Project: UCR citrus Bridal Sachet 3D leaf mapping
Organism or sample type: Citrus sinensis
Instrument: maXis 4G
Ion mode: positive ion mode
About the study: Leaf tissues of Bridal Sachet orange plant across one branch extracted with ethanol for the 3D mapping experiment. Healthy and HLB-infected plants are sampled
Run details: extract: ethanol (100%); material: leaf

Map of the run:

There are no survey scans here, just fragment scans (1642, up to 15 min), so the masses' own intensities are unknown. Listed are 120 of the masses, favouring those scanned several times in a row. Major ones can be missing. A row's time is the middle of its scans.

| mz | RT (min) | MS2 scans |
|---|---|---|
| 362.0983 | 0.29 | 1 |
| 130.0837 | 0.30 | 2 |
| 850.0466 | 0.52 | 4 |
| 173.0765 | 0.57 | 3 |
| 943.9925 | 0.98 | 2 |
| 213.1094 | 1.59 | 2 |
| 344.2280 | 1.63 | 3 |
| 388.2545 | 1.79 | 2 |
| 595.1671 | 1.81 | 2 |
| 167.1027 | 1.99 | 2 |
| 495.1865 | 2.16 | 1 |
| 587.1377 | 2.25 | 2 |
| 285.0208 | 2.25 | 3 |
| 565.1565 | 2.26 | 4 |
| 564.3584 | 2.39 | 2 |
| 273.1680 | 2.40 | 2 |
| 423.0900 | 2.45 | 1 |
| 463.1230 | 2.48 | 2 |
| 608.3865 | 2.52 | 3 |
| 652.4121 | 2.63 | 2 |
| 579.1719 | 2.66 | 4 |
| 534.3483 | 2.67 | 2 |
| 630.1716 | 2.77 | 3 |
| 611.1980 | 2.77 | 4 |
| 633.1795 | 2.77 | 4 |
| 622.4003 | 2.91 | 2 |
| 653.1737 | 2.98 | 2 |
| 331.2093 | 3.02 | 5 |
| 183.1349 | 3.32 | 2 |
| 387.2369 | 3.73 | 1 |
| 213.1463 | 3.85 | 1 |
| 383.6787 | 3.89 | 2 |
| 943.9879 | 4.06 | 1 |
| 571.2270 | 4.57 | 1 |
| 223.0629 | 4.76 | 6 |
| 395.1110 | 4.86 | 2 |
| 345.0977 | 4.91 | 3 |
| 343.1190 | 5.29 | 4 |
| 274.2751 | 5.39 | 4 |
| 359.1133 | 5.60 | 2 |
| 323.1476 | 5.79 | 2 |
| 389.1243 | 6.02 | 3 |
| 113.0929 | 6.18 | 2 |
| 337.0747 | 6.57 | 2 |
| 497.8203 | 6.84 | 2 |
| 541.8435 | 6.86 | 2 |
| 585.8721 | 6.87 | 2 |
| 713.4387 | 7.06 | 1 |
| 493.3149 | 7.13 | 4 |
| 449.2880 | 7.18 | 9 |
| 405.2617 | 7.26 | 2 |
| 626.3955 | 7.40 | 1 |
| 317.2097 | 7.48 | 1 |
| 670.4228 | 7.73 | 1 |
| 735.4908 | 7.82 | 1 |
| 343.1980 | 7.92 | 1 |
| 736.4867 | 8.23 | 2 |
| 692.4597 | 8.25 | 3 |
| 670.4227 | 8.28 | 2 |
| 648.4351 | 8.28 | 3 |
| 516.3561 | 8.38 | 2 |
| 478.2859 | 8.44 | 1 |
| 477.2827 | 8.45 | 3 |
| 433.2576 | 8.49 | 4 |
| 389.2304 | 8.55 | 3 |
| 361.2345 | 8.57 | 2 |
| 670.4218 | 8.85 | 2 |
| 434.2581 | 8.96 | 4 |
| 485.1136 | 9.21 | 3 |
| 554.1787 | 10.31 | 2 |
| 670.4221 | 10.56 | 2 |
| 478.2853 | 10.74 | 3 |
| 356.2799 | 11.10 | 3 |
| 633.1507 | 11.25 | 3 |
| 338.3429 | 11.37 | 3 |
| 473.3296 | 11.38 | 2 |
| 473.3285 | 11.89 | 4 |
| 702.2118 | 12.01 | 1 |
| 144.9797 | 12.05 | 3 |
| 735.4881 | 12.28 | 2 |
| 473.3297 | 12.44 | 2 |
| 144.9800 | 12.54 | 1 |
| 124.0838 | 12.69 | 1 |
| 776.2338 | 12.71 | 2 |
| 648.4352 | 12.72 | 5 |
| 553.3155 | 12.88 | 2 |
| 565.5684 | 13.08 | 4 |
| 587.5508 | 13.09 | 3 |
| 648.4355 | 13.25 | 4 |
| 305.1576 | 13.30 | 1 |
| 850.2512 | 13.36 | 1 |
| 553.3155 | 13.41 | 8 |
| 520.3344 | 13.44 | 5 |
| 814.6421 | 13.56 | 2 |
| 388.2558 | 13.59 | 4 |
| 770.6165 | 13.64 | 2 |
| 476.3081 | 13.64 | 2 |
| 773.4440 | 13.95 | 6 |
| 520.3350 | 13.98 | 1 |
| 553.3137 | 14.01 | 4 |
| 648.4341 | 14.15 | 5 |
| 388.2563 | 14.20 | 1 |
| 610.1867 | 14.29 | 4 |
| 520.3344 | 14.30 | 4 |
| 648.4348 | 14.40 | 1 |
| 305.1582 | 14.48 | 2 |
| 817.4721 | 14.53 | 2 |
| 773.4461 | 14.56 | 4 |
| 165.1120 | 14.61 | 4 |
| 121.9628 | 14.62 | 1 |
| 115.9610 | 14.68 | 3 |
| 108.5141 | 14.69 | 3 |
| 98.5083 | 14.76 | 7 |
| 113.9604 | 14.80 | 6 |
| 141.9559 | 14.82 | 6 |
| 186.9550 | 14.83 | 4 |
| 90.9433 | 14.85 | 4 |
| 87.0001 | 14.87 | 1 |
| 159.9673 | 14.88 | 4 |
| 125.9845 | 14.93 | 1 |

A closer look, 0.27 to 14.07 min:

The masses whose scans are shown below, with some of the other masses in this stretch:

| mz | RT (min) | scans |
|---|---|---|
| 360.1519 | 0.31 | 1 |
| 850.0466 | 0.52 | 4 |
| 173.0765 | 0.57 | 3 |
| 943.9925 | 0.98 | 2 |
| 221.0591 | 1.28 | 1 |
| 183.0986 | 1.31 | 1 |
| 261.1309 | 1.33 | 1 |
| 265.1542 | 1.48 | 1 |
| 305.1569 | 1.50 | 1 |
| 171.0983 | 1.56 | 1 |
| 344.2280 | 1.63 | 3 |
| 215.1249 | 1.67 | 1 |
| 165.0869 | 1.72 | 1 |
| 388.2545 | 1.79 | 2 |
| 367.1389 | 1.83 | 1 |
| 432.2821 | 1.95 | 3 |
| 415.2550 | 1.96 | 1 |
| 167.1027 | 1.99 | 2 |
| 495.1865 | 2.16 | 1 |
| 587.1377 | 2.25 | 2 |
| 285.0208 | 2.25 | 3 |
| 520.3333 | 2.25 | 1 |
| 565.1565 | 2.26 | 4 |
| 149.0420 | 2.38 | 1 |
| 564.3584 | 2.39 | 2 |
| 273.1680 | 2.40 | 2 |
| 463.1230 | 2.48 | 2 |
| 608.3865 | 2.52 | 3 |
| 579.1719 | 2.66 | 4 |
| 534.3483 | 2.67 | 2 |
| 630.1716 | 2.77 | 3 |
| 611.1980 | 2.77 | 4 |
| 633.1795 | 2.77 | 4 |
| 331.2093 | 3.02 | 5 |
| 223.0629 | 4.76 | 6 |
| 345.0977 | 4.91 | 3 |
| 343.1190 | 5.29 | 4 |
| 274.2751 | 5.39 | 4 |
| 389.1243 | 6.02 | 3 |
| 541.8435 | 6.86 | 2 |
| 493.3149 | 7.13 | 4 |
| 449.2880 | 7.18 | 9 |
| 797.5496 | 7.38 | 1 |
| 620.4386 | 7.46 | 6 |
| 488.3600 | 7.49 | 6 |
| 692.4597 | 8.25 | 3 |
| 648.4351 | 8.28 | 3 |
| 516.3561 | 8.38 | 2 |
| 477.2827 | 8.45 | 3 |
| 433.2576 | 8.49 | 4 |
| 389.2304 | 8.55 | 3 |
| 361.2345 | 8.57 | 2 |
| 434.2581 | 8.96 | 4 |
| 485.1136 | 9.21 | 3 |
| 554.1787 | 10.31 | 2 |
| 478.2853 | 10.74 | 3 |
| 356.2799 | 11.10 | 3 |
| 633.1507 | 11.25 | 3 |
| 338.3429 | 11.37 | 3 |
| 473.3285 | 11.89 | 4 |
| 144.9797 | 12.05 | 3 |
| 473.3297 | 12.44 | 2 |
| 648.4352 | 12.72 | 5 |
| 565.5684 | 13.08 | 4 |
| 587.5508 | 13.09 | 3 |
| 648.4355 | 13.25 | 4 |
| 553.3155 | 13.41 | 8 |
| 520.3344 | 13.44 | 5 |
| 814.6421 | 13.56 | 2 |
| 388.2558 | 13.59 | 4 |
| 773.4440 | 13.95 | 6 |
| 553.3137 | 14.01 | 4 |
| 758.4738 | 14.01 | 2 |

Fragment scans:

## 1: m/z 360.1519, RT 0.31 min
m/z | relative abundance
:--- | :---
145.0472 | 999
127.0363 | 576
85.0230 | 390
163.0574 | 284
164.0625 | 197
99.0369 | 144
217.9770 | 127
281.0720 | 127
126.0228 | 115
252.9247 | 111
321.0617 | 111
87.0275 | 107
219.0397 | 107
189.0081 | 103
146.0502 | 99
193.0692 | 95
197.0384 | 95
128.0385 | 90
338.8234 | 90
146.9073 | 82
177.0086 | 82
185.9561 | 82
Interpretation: Ion formula probably C12H26NO11+. Some main peaks are unassigned, so the spectrum may be mixed.

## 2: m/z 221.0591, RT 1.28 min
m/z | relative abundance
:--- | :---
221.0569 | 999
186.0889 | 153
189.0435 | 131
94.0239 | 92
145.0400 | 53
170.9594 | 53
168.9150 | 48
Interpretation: Ion formula C10H10ClN4+; adduct and structure open. A better scan would help confirm this.

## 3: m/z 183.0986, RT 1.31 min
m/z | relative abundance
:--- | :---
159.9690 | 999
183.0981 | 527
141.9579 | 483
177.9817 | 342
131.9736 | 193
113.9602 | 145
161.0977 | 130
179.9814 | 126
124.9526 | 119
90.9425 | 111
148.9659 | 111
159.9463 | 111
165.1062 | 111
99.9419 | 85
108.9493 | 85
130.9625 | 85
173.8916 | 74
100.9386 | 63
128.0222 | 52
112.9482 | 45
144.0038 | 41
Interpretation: Reads as inorganic or metal-containing ion.

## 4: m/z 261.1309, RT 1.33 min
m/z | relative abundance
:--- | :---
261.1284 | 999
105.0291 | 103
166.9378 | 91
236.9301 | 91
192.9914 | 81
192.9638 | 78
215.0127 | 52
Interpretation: Ion formula C10H22NaO6+; adduct and structure open. This ion alone may not settle the call.

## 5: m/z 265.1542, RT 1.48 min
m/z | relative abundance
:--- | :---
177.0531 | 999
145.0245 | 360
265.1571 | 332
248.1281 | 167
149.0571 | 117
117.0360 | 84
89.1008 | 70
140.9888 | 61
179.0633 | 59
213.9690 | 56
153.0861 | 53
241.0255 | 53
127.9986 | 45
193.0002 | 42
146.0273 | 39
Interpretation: Likely Feruloylputrescine, COc1cc(C=CC(=O)NCCCCN)ccc1O (C14H20N2O3, [M+H]+). A better scan would help confirm this.
Peak assignments:
177.0531 = C10H9O3+ feruloyl acylium
248.1281 = C14H18NO3+
Possible structures for C14H20N2O3 [M+H]+ (probability):
Feruloylputrescine, COc1cc(C=CC(=O)NCCCCN)ccc1O 0.72
COc1ccc(C=CC(=O)NCCCCN)cc1O 0.06
something else 0.22

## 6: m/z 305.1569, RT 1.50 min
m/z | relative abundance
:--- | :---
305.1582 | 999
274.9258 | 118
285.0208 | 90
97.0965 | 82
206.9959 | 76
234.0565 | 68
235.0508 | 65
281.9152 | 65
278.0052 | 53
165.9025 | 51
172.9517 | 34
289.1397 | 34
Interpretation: Ion formula probably C12H26NaO7+. This ion alone may not settle the call.

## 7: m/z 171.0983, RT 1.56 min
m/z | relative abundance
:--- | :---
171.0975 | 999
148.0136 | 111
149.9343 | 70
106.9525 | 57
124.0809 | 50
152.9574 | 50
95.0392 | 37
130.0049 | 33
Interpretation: Ion formula probably C7H16NaO3+. This ion alone may not settle the call.

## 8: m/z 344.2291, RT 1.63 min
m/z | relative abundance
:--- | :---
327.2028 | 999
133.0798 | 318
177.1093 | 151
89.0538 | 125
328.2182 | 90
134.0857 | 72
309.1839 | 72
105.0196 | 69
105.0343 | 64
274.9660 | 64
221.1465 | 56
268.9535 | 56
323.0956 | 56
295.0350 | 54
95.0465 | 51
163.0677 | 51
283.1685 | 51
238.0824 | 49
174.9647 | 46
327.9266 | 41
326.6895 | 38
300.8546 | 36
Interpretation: Likely heptaethylene glycol, OCCOCCOCCOCCOCCOCCOCCO (C14H30O8, [M+NH4]+). Class: Organooxygen compounds. A better scan would help confirm this.
Peak assignments:
105.0343 = C7H5O+
327.2028 = C14H31O8+
Possible structures for C14H30O8 [M+NH4]+ (probability):
heptaethylene glycol, OCCOCCOCCOCCOCCOCCOCCO 0.89
something else 0.11

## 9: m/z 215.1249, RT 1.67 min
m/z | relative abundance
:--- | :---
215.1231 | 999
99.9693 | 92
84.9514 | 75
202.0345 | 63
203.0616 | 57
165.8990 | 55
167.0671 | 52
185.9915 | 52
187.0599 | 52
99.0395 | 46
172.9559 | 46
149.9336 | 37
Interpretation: Ion formula C9H20NaO4+; adduct and structure open. This ion alone may not settle the call.

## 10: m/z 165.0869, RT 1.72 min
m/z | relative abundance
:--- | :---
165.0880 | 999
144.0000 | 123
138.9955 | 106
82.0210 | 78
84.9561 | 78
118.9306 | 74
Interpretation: Ion formula probably C8H14NaO2+. This ion alone may not settle the call.

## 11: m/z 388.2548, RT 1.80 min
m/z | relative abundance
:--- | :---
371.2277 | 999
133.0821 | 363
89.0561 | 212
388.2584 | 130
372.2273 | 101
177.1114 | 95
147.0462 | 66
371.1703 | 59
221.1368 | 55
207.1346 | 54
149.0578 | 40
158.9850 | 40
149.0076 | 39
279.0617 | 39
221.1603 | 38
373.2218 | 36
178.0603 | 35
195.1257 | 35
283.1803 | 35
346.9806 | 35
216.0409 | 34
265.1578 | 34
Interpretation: Likely Octaethylene glycol, OCCOCCOCCOCCOCCOCCOCCOCCO (C16H34O9, [M+NH4]+). Class: Organooxygen compounds. A better scan would help confirm this.
Peak assignments:
149.0578 = C9H9O2+
371.2277 = C16H35O9+
Possible structures for C16H34O9 [M+NH4]+ (probability):
Octaethylene glycol, OCCOCCOCCOCCOCCOCCOCCOCCO 0.85
something else 0.15

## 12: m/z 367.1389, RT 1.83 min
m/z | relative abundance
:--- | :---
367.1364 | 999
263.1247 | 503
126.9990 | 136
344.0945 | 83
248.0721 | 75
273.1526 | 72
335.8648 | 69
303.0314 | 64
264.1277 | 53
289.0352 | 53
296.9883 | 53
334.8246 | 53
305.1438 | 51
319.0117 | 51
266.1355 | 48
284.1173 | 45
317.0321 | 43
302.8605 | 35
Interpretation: Ion formula C16H24NaO8+; adduct and structure open. A better scan would help confirm this.

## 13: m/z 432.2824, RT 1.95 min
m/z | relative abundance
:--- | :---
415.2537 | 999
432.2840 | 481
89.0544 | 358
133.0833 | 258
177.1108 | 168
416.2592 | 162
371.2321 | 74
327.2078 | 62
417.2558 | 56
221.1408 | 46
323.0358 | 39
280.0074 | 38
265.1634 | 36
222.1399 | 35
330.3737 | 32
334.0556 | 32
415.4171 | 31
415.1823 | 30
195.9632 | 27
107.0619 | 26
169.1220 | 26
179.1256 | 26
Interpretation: Ion formula probably C18H42NO10+. This ion alone may not settle the call.
Peak assignments:
415.2537 = C18H39O10+

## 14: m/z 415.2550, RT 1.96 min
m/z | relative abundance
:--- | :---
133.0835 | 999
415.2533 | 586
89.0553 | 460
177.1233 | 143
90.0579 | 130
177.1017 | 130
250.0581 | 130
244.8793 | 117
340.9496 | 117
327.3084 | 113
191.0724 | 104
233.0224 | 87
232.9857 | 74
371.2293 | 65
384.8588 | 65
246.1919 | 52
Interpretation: Ion formula probably C18H39O10+. Some main peaks are unassigned, so the spectrum may be mixed.

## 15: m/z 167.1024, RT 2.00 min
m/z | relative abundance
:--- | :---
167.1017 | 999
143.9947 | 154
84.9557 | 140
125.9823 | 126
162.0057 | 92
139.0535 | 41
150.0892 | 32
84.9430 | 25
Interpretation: Ion formula probably C6H11N6+. A better scan would help confirm this.

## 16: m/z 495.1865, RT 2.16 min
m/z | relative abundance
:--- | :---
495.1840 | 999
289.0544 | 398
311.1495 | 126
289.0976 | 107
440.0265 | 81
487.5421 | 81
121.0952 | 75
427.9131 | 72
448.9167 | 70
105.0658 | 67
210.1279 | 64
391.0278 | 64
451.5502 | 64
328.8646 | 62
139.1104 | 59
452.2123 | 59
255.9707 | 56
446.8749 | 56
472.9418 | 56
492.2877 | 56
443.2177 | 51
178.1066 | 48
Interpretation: Ion formula probably C24H31O11+. A better scan would help confirm this.

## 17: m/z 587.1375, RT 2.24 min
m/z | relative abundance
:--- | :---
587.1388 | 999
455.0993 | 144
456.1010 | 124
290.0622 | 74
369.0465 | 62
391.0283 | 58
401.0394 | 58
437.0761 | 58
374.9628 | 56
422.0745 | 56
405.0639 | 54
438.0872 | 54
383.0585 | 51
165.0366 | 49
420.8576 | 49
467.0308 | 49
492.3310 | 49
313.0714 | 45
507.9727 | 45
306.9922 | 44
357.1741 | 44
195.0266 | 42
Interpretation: Ion formula probably C26H28NaO14+.
Peak assignments:
369.0465 = C15H13O11+
455.0993 = C23H19O10+
587.1388 = precursor
Possible structures for C26H28O14 [M+Na]+ (probability):
Isovitexin 2''-O-arabinoside, O=c1cc(-c2ccc(O)cc2)oc2cc(O)c(C3OC(CO)C(O)C(O)C3OC3OCC(O)C(O)C3O)c(O)c12 0.07
O=c1cc(-c2ccc(O)cc2)oc2c(C3OC(CO)C(O)C(O)C3OC3OC(CO)C(O)C3O)c(O)cc(O)c12 0.07
something else 0.86

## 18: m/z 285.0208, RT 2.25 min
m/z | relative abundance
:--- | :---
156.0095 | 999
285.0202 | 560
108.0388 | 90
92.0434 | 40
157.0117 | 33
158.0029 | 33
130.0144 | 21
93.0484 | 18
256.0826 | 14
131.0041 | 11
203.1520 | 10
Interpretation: Likely Sulfachloropyridazine, Nc1ccc(S(=O)(=O)Nc2ccc(Cl)nn2)cc1 (C10H9ClN4O2S, [M+H]+). Class: Benzene and substituted derivatives.
Possible structures for C10H9ClN4O2S [M+H]+ (probability):
Sulfachloropyridazine, Nc1ccc(S(=O)(=O)Nc2ccc(Cl)nn2)cc1 0.86
Sulfaclozine, Nc1ccc(S(=O)(=O)Nc2cncc(Cl)n2)cc1 0.04
something else 0.10

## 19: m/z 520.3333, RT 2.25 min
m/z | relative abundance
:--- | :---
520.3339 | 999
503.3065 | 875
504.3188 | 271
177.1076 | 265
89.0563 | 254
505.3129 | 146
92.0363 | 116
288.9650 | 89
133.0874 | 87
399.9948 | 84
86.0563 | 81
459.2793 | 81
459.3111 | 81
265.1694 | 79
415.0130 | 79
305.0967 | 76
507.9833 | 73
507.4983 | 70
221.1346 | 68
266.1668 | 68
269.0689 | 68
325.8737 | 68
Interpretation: Ion formula probably C22H50NO12+. A better scan would help confirm this.

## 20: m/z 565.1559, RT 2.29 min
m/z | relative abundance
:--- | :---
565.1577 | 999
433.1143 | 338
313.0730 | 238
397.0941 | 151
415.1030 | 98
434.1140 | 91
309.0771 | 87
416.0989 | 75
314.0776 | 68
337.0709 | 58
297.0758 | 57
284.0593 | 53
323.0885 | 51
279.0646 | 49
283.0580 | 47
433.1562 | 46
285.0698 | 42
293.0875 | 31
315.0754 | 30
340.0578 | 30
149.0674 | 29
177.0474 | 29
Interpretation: Likely formula C26H28O14 ([M+H]+, ion C26H29O14+).
Peak assignments:
279.0646 = C17H11O4+
283.0580 = C16H11O5+
293.0875 = C11H17O9+
297.0758 = C17H13O5+
309.0771 = C18H13O5+
313.0730 = C10H17O11+
323.0885 = C19H15O5+
337.0709 = C19H13O6+
433.1143 = C21H21O10+
565.1577 = precursor
Possible structures for C26H28O14 [M+H]+ (probability):
Isovitexin 2''-O-arabinoside, O=c1cc(-c2ccc(O)cc2)oc2cc(O)c(C3OC(CO)C(O)C(O)C3OC3OCC(O)C(O)C3O)c(O)c12 0.10
O=c1cc(-c2ccc(O)cc2)oc2c(C3OC(CO)C(O)C(O)C3OC3OCC(O)C(O)C3O)c(O)cc(O)c12 0.06
O=c1cc(-c2ccc(O)cc2)oc2c(C3OC(CO)C(O)C(O)C3OC3OC(CO)C(O)C3O)c(O)cc(O)c12 0.04
something else 0.80

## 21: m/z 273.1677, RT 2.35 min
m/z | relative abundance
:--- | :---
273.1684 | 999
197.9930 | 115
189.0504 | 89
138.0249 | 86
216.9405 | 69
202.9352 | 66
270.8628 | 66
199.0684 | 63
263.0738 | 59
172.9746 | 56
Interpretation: Ion formula C12H26NaO5+; adduct and structure open. This ion alone may not settle the call.

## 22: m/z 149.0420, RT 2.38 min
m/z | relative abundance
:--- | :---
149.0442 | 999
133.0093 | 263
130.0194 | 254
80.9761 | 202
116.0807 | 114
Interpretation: Ion formula probably C4H6N4NaO+. A better scan would help confirm this.

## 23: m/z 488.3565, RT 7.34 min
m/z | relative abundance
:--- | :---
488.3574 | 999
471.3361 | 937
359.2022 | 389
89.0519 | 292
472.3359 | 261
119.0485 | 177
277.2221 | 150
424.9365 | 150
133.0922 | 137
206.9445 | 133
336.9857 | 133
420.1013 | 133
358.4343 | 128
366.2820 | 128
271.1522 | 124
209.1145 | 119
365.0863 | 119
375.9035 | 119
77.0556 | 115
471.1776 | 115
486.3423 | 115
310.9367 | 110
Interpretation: Ion formula C26H50NO7+; adduct and structure open. A better scan would help confirm this.

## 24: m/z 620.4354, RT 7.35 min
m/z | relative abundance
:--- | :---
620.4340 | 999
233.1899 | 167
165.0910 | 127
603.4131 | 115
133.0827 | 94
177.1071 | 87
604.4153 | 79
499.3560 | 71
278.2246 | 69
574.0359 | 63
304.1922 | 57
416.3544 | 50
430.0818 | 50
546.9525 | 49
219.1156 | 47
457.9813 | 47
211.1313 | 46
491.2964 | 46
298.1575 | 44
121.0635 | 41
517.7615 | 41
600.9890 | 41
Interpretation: Ion formula C32H62NO10+; adduct and structure open. A better scan would help confirm this.

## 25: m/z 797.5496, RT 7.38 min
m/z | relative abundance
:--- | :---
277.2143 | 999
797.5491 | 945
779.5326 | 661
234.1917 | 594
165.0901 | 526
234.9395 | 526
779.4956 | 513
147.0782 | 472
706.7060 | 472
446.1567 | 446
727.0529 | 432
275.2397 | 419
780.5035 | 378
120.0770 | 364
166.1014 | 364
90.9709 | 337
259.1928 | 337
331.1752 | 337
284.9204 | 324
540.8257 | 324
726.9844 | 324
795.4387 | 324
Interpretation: Ion formula probably C40H78NO14+. What was isolated is the M+1 isotope of that ion.

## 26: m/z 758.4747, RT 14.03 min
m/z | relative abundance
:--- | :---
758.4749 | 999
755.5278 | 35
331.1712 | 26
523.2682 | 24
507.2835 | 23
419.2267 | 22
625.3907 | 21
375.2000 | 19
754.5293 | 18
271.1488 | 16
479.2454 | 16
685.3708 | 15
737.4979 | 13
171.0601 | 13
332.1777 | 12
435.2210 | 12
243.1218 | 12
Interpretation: Ion formula probably C32H72NO18+. This ion alone may not settle the call.

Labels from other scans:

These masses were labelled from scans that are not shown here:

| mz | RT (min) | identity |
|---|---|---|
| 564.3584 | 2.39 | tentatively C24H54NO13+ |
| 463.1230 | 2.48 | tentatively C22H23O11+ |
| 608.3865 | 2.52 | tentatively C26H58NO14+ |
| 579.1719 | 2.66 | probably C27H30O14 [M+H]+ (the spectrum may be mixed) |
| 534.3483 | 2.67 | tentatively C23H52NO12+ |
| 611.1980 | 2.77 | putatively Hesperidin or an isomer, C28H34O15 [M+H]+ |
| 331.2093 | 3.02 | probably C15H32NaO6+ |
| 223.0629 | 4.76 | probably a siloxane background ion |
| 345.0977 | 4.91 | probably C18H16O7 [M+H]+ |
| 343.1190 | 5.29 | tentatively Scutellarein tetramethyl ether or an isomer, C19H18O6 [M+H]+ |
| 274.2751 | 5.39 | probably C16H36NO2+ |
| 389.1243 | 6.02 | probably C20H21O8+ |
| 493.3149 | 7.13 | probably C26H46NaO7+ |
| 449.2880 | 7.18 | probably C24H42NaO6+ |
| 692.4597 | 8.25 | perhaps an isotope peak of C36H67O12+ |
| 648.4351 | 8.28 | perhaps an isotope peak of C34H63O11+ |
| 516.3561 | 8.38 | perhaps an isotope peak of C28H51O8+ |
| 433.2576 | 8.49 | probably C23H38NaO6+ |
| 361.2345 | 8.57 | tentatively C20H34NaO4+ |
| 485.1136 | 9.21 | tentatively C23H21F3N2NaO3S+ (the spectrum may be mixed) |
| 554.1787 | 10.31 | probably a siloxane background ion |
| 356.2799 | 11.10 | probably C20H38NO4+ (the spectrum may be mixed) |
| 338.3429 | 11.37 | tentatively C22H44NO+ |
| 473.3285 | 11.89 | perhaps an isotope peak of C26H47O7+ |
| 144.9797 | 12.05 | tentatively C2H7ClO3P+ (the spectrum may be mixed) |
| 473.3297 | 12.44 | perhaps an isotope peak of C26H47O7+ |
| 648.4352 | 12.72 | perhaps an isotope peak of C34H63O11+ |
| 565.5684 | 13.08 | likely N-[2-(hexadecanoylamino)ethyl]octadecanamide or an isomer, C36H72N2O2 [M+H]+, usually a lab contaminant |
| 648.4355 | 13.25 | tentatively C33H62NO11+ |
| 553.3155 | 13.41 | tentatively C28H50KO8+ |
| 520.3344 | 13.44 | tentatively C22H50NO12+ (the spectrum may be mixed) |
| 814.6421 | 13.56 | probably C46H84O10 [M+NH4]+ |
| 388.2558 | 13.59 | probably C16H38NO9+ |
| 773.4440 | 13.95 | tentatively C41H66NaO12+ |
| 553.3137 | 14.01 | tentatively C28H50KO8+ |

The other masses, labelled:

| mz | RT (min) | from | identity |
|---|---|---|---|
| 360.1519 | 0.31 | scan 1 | tentatively C12H26NO11+ (the spectrum may be mixed) |
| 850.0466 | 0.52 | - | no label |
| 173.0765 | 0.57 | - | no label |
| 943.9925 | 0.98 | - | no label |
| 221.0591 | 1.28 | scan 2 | probably C10H10ClN4+ |
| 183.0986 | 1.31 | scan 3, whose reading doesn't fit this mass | no label |
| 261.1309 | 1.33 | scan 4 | probably C10H22NaO6+ |
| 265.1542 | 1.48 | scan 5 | likely Feruloylputrescine, C14H20N2O3 [M+H]+ |
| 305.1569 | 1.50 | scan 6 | tentatively C12H26NaO7+ |
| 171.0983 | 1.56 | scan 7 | tentatively C7H16NaO3+ |
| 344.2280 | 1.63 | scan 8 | likely heptaethylene glycol, C14H30O8 [M+NH4]+, usually a lab contaminant |
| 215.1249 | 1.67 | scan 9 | probably C9H20NaO4+ |
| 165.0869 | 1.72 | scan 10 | tentatively C8H14NaO2+ |
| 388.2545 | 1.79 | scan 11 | likely Octaethylene glycol, C16H34O9 [M+NH4]+, usually a lab contaminant |
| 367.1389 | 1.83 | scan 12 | probably C16H24NaO8+ |
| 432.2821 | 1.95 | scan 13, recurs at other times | tentatively C18H42NO10+ (perhaps background, or a peak's tail) |
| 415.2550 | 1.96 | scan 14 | tentatively C18H39O10+ (the spectrum may be mixed) |
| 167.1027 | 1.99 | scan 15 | tentatively C6H11N6+ |
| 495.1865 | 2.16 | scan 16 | tentatively C24H31O11+ |
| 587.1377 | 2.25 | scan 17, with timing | probably [M+Na]+ of the molecule that gives 565.1565 (C26H28O14) |
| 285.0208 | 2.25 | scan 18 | likely Sulfachloropyridazine, C10H9ClN4O2S [M+H]+, often an added standard |
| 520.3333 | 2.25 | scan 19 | tentatively C22H50NO12+ |
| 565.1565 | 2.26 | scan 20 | probably C26H28O14 [M+H]+ |
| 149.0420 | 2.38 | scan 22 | tentatively C4H6N4NaO+ |
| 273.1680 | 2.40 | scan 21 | probably C12H26NaO5+ |
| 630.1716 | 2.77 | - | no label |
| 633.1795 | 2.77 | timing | probably [M+Na]+ of the molecule that gives 611.1980 (putatively Hesperidin or an isomer) |
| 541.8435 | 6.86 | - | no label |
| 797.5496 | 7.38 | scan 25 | perhaps an isotope peak of C40H78NO14+ |
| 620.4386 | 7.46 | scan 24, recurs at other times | probably C32H62NO10+ (perhaps background, or a peak's tail) |
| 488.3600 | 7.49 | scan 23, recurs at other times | probably C26H50NO7+ (perhaps background, or a peak's tail) |
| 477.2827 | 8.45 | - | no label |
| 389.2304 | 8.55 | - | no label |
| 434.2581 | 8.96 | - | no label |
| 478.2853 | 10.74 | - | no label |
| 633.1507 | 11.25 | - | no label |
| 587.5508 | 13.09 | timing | probably [M+Na]+ of the molecule that gives 565.5684 (likely N-[2-(hexadecanoylamino)ethyl]octadecanamide or an isomer), usually a lab contaminant |
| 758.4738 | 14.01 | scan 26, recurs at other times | tentatively C32H72NO18+ (perhaps background, or a peak's tail) |

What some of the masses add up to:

- At 2.26 min, 2 masses probably come from one molecule, C26H28O14: 565.1565 [M+H]+ and 587.1377 [M+Na]+.
- At 2.77 min, 2 masses probably come from one molecule, putatively Hesperidin or an isomer (C28H34O15): 611.1980 [M+H]+ and 633.1795 [M+Na]+.
- At 13.08 min, 2 masses probably come from one molecule, likely N-[2-(hexadecanoylamino)ethyl]octadecanamide or an isomer (C36H72N2O2), usually a lab contaminant: 565.5684 [M+H]+ and 587.5508 [M+Na]+.